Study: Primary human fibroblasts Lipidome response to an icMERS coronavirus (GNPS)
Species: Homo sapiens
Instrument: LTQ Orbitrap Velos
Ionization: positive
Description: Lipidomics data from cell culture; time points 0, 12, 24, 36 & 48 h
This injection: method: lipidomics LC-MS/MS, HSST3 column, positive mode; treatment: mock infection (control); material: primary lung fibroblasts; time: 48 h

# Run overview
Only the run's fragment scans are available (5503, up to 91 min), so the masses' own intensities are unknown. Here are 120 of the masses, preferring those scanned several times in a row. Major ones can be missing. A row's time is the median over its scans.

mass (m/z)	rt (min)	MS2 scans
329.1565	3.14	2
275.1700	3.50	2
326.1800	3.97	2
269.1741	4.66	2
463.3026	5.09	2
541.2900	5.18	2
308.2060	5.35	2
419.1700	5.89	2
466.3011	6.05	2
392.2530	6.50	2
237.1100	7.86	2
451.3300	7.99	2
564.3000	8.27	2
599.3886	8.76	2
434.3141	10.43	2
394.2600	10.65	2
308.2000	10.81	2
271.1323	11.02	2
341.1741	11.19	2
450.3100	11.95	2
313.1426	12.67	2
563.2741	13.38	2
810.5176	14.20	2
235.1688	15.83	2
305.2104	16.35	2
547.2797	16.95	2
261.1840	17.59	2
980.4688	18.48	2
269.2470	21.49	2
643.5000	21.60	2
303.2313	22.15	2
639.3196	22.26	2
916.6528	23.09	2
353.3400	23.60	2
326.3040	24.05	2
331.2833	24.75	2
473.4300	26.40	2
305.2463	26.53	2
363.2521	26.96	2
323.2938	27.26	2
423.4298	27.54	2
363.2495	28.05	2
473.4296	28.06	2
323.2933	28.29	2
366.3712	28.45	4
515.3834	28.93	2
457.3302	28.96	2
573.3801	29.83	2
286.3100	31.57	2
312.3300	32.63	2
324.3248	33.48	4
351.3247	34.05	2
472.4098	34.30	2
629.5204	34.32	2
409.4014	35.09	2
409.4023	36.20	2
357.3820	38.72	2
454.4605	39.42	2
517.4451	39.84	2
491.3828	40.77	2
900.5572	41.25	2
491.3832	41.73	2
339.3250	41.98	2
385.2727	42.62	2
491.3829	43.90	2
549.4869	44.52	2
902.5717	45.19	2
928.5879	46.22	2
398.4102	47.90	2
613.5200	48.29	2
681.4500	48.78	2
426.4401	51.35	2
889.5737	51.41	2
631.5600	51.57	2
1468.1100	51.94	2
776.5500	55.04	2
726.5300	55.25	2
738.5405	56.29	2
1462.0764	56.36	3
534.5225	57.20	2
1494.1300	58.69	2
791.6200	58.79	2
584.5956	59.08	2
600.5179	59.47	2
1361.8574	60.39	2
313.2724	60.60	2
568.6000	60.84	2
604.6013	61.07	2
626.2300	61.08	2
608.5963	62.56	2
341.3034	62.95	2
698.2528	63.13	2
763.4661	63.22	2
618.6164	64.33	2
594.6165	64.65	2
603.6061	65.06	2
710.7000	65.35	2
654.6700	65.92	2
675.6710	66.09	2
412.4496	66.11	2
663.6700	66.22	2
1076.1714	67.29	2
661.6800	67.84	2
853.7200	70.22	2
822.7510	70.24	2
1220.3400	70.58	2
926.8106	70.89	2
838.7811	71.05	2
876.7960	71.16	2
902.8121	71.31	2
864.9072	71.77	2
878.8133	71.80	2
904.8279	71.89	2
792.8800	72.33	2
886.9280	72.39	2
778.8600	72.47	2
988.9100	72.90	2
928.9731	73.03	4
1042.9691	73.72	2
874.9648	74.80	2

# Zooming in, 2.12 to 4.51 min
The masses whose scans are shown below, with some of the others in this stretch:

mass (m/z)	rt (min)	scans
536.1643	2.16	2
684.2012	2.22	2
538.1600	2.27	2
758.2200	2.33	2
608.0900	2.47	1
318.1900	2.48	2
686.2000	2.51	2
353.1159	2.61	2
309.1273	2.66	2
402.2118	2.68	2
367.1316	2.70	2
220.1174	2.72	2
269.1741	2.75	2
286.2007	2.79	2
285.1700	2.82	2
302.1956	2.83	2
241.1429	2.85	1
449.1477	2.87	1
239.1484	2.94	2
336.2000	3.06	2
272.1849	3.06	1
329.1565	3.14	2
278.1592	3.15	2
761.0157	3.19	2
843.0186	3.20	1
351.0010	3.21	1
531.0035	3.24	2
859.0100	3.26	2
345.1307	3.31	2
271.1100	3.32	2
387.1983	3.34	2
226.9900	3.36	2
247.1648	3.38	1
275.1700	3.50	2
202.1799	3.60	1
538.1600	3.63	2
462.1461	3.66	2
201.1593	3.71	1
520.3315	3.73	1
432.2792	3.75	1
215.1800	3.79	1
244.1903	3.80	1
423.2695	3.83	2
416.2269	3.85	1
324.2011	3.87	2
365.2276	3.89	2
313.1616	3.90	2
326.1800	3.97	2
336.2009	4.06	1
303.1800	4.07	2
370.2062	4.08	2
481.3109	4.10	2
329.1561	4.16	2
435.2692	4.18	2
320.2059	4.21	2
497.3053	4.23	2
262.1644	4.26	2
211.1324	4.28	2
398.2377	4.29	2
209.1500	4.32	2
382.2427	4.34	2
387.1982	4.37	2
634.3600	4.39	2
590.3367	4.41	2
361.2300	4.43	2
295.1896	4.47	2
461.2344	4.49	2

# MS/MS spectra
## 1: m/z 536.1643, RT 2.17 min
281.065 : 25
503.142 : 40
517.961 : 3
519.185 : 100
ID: Likely siloxane background ion. A better scan would help confirm this. Confidence 0.93.

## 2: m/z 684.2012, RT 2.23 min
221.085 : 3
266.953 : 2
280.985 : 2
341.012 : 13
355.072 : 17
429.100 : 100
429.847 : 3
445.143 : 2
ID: Likely siloxane background ion. A better scan would help confirm this. Confidence 0.93.

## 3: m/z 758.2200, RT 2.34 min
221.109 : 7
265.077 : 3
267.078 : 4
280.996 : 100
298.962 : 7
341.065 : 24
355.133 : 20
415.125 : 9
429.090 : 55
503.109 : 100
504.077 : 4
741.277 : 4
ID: Likely siloxane background ion. A better scan would help confirm this. Confidence 0.93.

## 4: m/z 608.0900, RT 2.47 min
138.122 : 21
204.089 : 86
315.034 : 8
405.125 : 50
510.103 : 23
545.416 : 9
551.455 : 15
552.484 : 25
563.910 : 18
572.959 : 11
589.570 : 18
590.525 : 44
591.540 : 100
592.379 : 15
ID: Ion formula probably C17H28N3O17P2+. A better scan would help confirm this. Some main peaks are unassigned, so the spectrum may be mixed.

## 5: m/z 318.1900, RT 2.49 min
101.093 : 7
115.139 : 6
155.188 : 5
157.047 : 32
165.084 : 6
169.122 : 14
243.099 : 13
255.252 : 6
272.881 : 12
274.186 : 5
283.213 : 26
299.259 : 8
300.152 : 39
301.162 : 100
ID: The ion is C15H28NO6+. A better scan would help confirm this. Some main peaks are unassigned, so the spectrum may be mixed.

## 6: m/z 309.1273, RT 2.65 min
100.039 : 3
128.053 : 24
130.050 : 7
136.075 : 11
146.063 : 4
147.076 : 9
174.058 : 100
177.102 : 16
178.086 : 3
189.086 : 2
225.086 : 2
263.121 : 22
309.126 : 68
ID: [M+H]+ of C15H20N2O3S, probably benzylpenilloic acid, CC1(C)SC(CNC(=O)Cc2ccccc2)NC1C(=O)O. Confidence 0.77. Likely class: Carboxylic acids and derivatives.
Candidates for C15H20N2O3S [M+H]+, with the chance of each:
benzylpenilloic acid, CC1(C)SC(CNC(=O)Cc2ccccc2)NC1C(=O)O (77%)
none of these (23%)
Peak assignments:
128.053 C6H10NS+
130.050 C5H8NO3+
136.075 C8H10NO+
146.063 C6H12NOS+
147.076 C5H11N2O3+
174.058 C7H12NO2S+
177.102 C10H13N2O+
263.121 C14H19N2OS+
309.126 C15H21N2O3S+ (precursor)

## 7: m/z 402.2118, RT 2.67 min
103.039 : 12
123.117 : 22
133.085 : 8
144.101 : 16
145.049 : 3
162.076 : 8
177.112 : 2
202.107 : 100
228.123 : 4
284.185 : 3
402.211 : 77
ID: C19H32NO8+; most likely C19H31NO8 as [M+H]+. No structure assigned. Confidence 0.93.
Candidates for C19H31NO8 [M+H]+, with the chance of each:
CC1(C)CC(OC(=O)CCC(=O)O)CC(C)(C)N1CCOC(=O)CCC(=O)O (in silico) (22%)
none of these (78%)
Peak assignments:
103.039 C4H7O3+
123.117 C9H15+
133.085 C6H13O3+
144.101 C7H14NO2+
162.076 C6H12NO4+
202.107 C9H16NO4+
402.211 C19H32NO8+ (precursor)

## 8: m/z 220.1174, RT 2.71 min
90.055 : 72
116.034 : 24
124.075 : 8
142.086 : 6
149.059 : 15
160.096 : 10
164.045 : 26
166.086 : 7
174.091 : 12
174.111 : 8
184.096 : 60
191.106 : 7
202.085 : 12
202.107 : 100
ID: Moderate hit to pantothenic acid, CC(C)(CO)C(O)C(O)=NCCC(=O)O; C9H17NO5 as [M+H]+. The formula is firmer than the structure. Class: Organic oxygen compounds > Organooxygen compounds.
Peak assignments:
90.055 C3H8NO2+
116.034 C4H6NO3+
124.075 C7H10NO+
142.086 C7H12NO2+
160.096 C7H14NO3+
166.086 C9H12NO2+
174.111 C8H16NO3+
184.096 C9H14NO3+
202.107 C9H16NO4+

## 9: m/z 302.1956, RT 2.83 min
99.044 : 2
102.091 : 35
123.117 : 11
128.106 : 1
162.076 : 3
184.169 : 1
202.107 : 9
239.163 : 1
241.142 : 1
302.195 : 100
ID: The ion is C15H28NO5+. Confidence 1.00.
Peak assignments:
99.044 C5H7O2+
102.091 C5H12NO+
123.117 C9H15+
162.076 C6H12NO4+
184.169 C11H22NO+
202.107 C9H16NO4+
302.195 C15H28NO5+ (precursor)

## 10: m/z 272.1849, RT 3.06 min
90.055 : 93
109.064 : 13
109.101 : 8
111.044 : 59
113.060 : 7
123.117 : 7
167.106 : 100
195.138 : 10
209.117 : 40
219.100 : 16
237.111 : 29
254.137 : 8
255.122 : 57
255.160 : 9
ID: Ion formula probably C14H26NO4+. Confidence 0.85.
Peak assignments:
90.055 C3H8NO2+
109.064 C7H9O+
109.101 C8H13+
111.044 C6H7O2+
113.060 C6H9O2+
123.117 C9H15+
167.106 C10H15O2+
195.138 C12H19O2+
209.117 C12H17O3+
255.160 C14H23O4+

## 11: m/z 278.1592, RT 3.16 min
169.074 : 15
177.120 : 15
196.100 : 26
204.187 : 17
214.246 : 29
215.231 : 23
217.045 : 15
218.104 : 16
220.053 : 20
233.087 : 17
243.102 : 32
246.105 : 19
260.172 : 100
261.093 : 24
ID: Ion formula probably C12H24NO6+. This ion alone may not settle the call. Some main peaks are unassigned, so the spectrum may be mixed.

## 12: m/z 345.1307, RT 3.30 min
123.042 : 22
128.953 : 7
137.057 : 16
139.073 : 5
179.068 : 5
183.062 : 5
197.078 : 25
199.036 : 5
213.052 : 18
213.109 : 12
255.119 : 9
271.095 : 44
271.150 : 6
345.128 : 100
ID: Tentative formulas, best first: C17H22NaO6+ 0.09.

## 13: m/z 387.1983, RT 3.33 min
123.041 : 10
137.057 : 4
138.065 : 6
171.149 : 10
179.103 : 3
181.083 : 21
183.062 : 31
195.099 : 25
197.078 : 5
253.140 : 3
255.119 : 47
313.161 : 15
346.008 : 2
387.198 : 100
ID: C17H32NaO8+; most likely C17H32O8 as [M+Na]+. No structure assigned. Confidence 0.84.
Peak assignments:
123.041 C5H8NaO2+
137.057 C6H10NaO2+
179.103 C9H16NaO2+
181.083 C8H14NaO3+
183.062 C7H12NaO4+
195.099 C9H16NaO3+
197.078 C8H14NaO4+
253.140 C12H22NaO4+
255.119 C11H20NaO5+
313.161 C14H26NaO6+
387.198 C17H32NaO8+ (precursor)

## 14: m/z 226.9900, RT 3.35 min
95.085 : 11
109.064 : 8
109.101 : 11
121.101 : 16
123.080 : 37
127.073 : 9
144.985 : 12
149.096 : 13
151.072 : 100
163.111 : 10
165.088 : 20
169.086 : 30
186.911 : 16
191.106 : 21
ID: Likely inorganic or metal-containing ion. A better scan would help confirm this. Confidence 0.75.

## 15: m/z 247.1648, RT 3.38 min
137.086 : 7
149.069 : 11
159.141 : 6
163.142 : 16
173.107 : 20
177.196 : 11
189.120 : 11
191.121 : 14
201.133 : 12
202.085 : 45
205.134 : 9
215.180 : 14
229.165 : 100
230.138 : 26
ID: Losses from the precursor: NH3 to 230.138.

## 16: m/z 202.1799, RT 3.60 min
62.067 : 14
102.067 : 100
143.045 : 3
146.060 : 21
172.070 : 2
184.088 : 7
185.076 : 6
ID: The ion is C11H24NO2+. Confidence 0.90.

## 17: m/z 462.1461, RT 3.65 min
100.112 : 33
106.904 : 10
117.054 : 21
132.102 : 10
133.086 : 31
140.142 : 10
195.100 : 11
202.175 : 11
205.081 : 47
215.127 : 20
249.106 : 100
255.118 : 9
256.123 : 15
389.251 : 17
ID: Low-mass fragments fit 140.142 C9H18N+, 133.086 C6H13O3+, 132.102 C6H14NO2+, 117.054 C5H9O3+, 100.112 C6H14N+. Possible markers: 133.086 (polyethylene glycol unit).

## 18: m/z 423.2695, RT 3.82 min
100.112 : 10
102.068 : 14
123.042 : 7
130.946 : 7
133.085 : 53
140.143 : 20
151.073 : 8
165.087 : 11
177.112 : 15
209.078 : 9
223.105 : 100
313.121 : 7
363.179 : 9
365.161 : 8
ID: Low-mass fragments fit 140.143 C9H18N+, 100.112 C6H14N+.

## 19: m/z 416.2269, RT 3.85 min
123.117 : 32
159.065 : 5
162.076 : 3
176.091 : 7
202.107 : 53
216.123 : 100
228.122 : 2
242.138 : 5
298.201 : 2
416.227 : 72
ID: C20H34NO8+; most likely C20H33NO8 as [M+H]+. No structure assigned. Confidence 0.96.
Candidates for C20H33NO8 [M+H]+, with the chance of each:
COC(=O)CCC(=O)OCCN1C(C)(C)CC(OC(=O)CCC(=O)O)CC1(C)C (in silico) (17%)
none of these (83%)
Peak assignments:
123.117 C9H15+
159.065 C7H11O4+
176.091 C7H14NO4+
202.107 C9H16NO4+
216.123 C10H18NO4+
242.138 C12H20NO4+
416.227 C20H34NO8+ (precursor)

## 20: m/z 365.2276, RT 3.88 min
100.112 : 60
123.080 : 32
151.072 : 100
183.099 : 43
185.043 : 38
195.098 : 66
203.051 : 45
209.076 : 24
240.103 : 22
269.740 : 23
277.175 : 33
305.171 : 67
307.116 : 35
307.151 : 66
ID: Low-mass fragments fit 123.080 C8H11O+, 100.112 C6H14N+.

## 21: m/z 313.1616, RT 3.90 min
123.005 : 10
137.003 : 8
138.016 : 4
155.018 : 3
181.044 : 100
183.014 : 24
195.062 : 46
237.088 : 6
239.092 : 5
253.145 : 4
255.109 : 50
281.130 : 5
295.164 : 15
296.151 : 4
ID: Ion formula probably C14H26NaO6+. A better scan would help confirm this. Some main peaks are unassigned, so the spectrum may be mixed.

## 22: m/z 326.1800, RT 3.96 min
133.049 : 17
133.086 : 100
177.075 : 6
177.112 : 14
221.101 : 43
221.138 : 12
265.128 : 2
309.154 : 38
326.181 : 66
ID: [M+NH4]+ of C13H24O8; best candidate, uncertain: 1,3,6,9,12,15,18-heptaoxacycloicosan-2-one, O=C1OCCOCCOCCOCCOCCOCCO1. Confidence 0.70.
Candidates for C13H24O8 [M+NH4]+, with the chance of each:
1,3,6,9,12,15,18-heptaoxacycloicosan-2-one, O=C1OCCOCCOCCOCCOCCOCCO1 (70%)
1,4,7,10,13,16-hexaoxacyclooctadecane-2-carboxylic acid, O=C(O)C1COCCOCCOCCOCCOCCO1 (5%)
none of these (25%)
Peak assignments:
133.049 C5H9O4+
133.086 C6H13O3+
177.075 C7H13O5+
177.112 C8H17O4+
221.101 C9H17O6+
221.138 C10H21O5+
309.154 C13H25O8+
326.181 C13H28NO8+ (precursor)

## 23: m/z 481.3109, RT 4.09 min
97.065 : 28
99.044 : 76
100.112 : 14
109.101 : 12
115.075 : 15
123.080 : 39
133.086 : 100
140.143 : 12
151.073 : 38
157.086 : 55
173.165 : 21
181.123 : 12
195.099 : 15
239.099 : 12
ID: Low-mass fragments fit 173.165 C9H21N2O+, 157.086 C8H13O3+, 140.143 C9H18N+, 109.101 C8H13+, 100.112 C6H14N+, 99.044 C5H7O2+, 97.065 C6H9O+.

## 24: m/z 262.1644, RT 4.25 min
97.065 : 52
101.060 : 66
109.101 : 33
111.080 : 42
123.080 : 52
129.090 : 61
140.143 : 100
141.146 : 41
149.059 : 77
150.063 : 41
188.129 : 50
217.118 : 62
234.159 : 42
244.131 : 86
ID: Low-mass fragments fit 140.143 C9H18N+, 109.101 C8H13+, 101.060 C5H9O2+, 97.065 C6H9O+.

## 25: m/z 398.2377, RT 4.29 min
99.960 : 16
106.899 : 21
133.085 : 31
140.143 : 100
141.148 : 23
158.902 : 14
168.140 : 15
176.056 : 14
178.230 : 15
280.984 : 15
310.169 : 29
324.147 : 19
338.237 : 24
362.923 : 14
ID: Ion formula probably C17H36NO9+. This ion alone may not settle the call.

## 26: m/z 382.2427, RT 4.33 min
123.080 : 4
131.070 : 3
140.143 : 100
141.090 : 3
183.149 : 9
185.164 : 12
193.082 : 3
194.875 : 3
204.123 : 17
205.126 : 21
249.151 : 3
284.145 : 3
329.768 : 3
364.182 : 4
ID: Ion formula probably C17H36NO8+. This ion alone may not settle the call. Confidence 0.86.
Peak assignments:
123.080 C8H11O+
204.123 C9H18NO4+

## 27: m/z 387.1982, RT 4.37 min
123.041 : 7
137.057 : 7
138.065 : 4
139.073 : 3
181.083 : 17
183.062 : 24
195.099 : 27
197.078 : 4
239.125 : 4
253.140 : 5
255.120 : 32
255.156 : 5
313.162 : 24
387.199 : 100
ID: C17H32NaO8+; most likely C17H32O8 as [M+Na]+. No structure assigned. Confidence 0.86.
Peak assignments:
123.041 C5H8NaO2+
137.057 C6H10NaO2+
139.073 C6H12NaO2+
181.083 C8H14NaO3+
183.062 C7H12NaO4+
195.099 C9H16NaO3+
197.078 C8H14NaO4+
239.125 C11H20NaO4+
253.140 C12H22NaO4+
255.120 C11H20NaO5+
255.156 C12H24NaO4+
313.162 C14H26NaO6+
387.199 C17H32NaO8+ (precursor)

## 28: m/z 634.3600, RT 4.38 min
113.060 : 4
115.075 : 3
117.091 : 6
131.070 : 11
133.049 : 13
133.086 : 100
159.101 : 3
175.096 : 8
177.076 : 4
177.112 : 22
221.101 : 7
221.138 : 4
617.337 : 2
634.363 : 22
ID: C27H56NO15+; most likely C27H52O15 as [M+NH4]+. No structure assigned. Confidence 0.88.
Candidates for C27H52O15 [M+NH4]+, with the chance of each:
C=COCCOCCOCCOCCOCCOCCOCCOCCOCCOCCOCCOCCOC(=O)O (in silico) (9%)
CC(=O)OCCOCCOCCOCCOCCOCCOCCOCCOCCOCCOCCOCCC(=O)O (3%)
C=COC(=O)OCCOCCOCCOCCOCCOCCOCCOCCOCCOCCOCCOCCO (in silico) (3%)
none of these (85%)
Peak assignments:
117.091 C6H13O2+
131.070 C6H11O3+
133.049 C5H9O4+
133.086 C6H13O3+
175.096 C8H15O4+
177.112 C8H17O4+
221.101 C9H17O6+
634.363 C27H56NO15+ (precursor)

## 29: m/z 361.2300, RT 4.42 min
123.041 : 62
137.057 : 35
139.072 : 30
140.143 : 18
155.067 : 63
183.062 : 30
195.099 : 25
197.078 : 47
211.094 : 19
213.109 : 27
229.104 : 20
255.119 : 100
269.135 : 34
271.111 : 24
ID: Low-mass fragments fit 140.143 C9H18N+.

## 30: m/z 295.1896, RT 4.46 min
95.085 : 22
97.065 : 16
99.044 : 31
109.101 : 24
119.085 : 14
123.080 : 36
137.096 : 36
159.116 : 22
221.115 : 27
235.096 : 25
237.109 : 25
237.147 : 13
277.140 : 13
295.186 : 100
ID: C17H27O4+; most likely C17H26O4 as [M+H]+. No structure assigned. Confidence 0.75.
Peak assignments:
95.085 C7H11+
97.065 C6H9O+
99.044 C5H7O2+
109.101 C8H13+
119.085 C9H11+
123.080 C8H11O+
137.096 C9H13O+
159.116 C12H15+

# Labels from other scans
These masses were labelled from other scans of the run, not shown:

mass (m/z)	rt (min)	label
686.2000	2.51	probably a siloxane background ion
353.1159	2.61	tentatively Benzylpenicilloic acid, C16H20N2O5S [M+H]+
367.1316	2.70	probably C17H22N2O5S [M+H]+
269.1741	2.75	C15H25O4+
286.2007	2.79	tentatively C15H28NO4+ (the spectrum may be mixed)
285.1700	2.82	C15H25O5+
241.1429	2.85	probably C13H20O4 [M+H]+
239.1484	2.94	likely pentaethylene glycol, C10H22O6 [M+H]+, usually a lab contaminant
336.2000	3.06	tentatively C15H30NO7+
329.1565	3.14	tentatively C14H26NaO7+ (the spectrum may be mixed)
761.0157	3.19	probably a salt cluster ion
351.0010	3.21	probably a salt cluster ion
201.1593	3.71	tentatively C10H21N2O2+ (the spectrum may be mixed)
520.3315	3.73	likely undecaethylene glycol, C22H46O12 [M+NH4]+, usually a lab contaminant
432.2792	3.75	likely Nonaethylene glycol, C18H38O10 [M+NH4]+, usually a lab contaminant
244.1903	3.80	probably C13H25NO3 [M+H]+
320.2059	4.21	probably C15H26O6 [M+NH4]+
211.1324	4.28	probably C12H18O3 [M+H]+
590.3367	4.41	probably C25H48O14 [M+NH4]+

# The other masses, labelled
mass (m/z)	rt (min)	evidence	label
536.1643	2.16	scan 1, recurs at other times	probably a siloxane background ion (perhaps background, or a peak's tail)
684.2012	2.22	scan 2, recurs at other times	probably a siloxane background ion (perhaps background, or a peak's tail)
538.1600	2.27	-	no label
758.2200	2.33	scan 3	probably a siloxane background ion
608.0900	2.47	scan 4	tentatively C17H28N3O17P2+ (the spectrum may be mixed)
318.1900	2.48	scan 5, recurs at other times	probably C15H28NO6+ (the spectrum may be mixed) (perhaps background, or a peak's tail)
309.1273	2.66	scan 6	likely benzylpenilloic acid, C15H20N2O3S [M+H]+
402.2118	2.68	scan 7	probably C19H31NO8 [M+H]+
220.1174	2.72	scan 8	tentatively pantothenic acid or an isomer, C9H17NO5 [M+H]+
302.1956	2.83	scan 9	C15H28NO5+
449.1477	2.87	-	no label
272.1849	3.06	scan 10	tentatively C14H26NO4+
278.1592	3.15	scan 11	tentatively C12H24NO6+ (the spectrum may be mixed)
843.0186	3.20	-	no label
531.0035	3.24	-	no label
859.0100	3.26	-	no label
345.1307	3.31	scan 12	no label
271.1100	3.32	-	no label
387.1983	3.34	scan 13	probably C17H32O8 [M+Na]+
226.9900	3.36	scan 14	probably an inorganic or metal-containing ion
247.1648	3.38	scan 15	no label
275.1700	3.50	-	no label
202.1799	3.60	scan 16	C11H24NO2+
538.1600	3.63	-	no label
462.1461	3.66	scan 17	no label
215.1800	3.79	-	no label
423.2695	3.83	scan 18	no label
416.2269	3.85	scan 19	probably C20H33NO8 [M+H]+
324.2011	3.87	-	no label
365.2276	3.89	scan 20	no label
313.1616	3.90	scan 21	tentatively C14H26NaO6+ (the spectrum may be mixed)
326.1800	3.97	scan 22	tentatively 1,3,6,9,12,15,18-heptaoxacycloicosan-2-one, C13H24O8 [M+NH4]+, usually a lab contaminant
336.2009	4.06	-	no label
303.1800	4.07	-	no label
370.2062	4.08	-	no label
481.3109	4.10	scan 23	no label
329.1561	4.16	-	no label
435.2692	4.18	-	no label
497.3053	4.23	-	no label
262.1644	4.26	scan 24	no label
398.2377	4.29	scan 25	tentatively C17H36NO9+
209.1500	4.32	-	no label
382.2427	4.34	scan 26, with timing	probably [M+NH4]+ of the molecule that gives 387.1982 (C17H32O8)
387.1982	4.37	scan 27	probably C17H32O8 [M+Na]+
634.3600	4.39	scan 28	probably C27H52O15 [M+NH4]+
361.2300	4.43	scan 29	no label
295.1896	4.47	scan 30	probably C17H26O4 [M+H]+
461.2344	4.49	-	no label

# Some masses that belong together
- At 4.37 min, 2 masses probably come from one molecule, C17H32O8: 387.1982 [M+Na]+ and 382.2427 [M+NH4]+.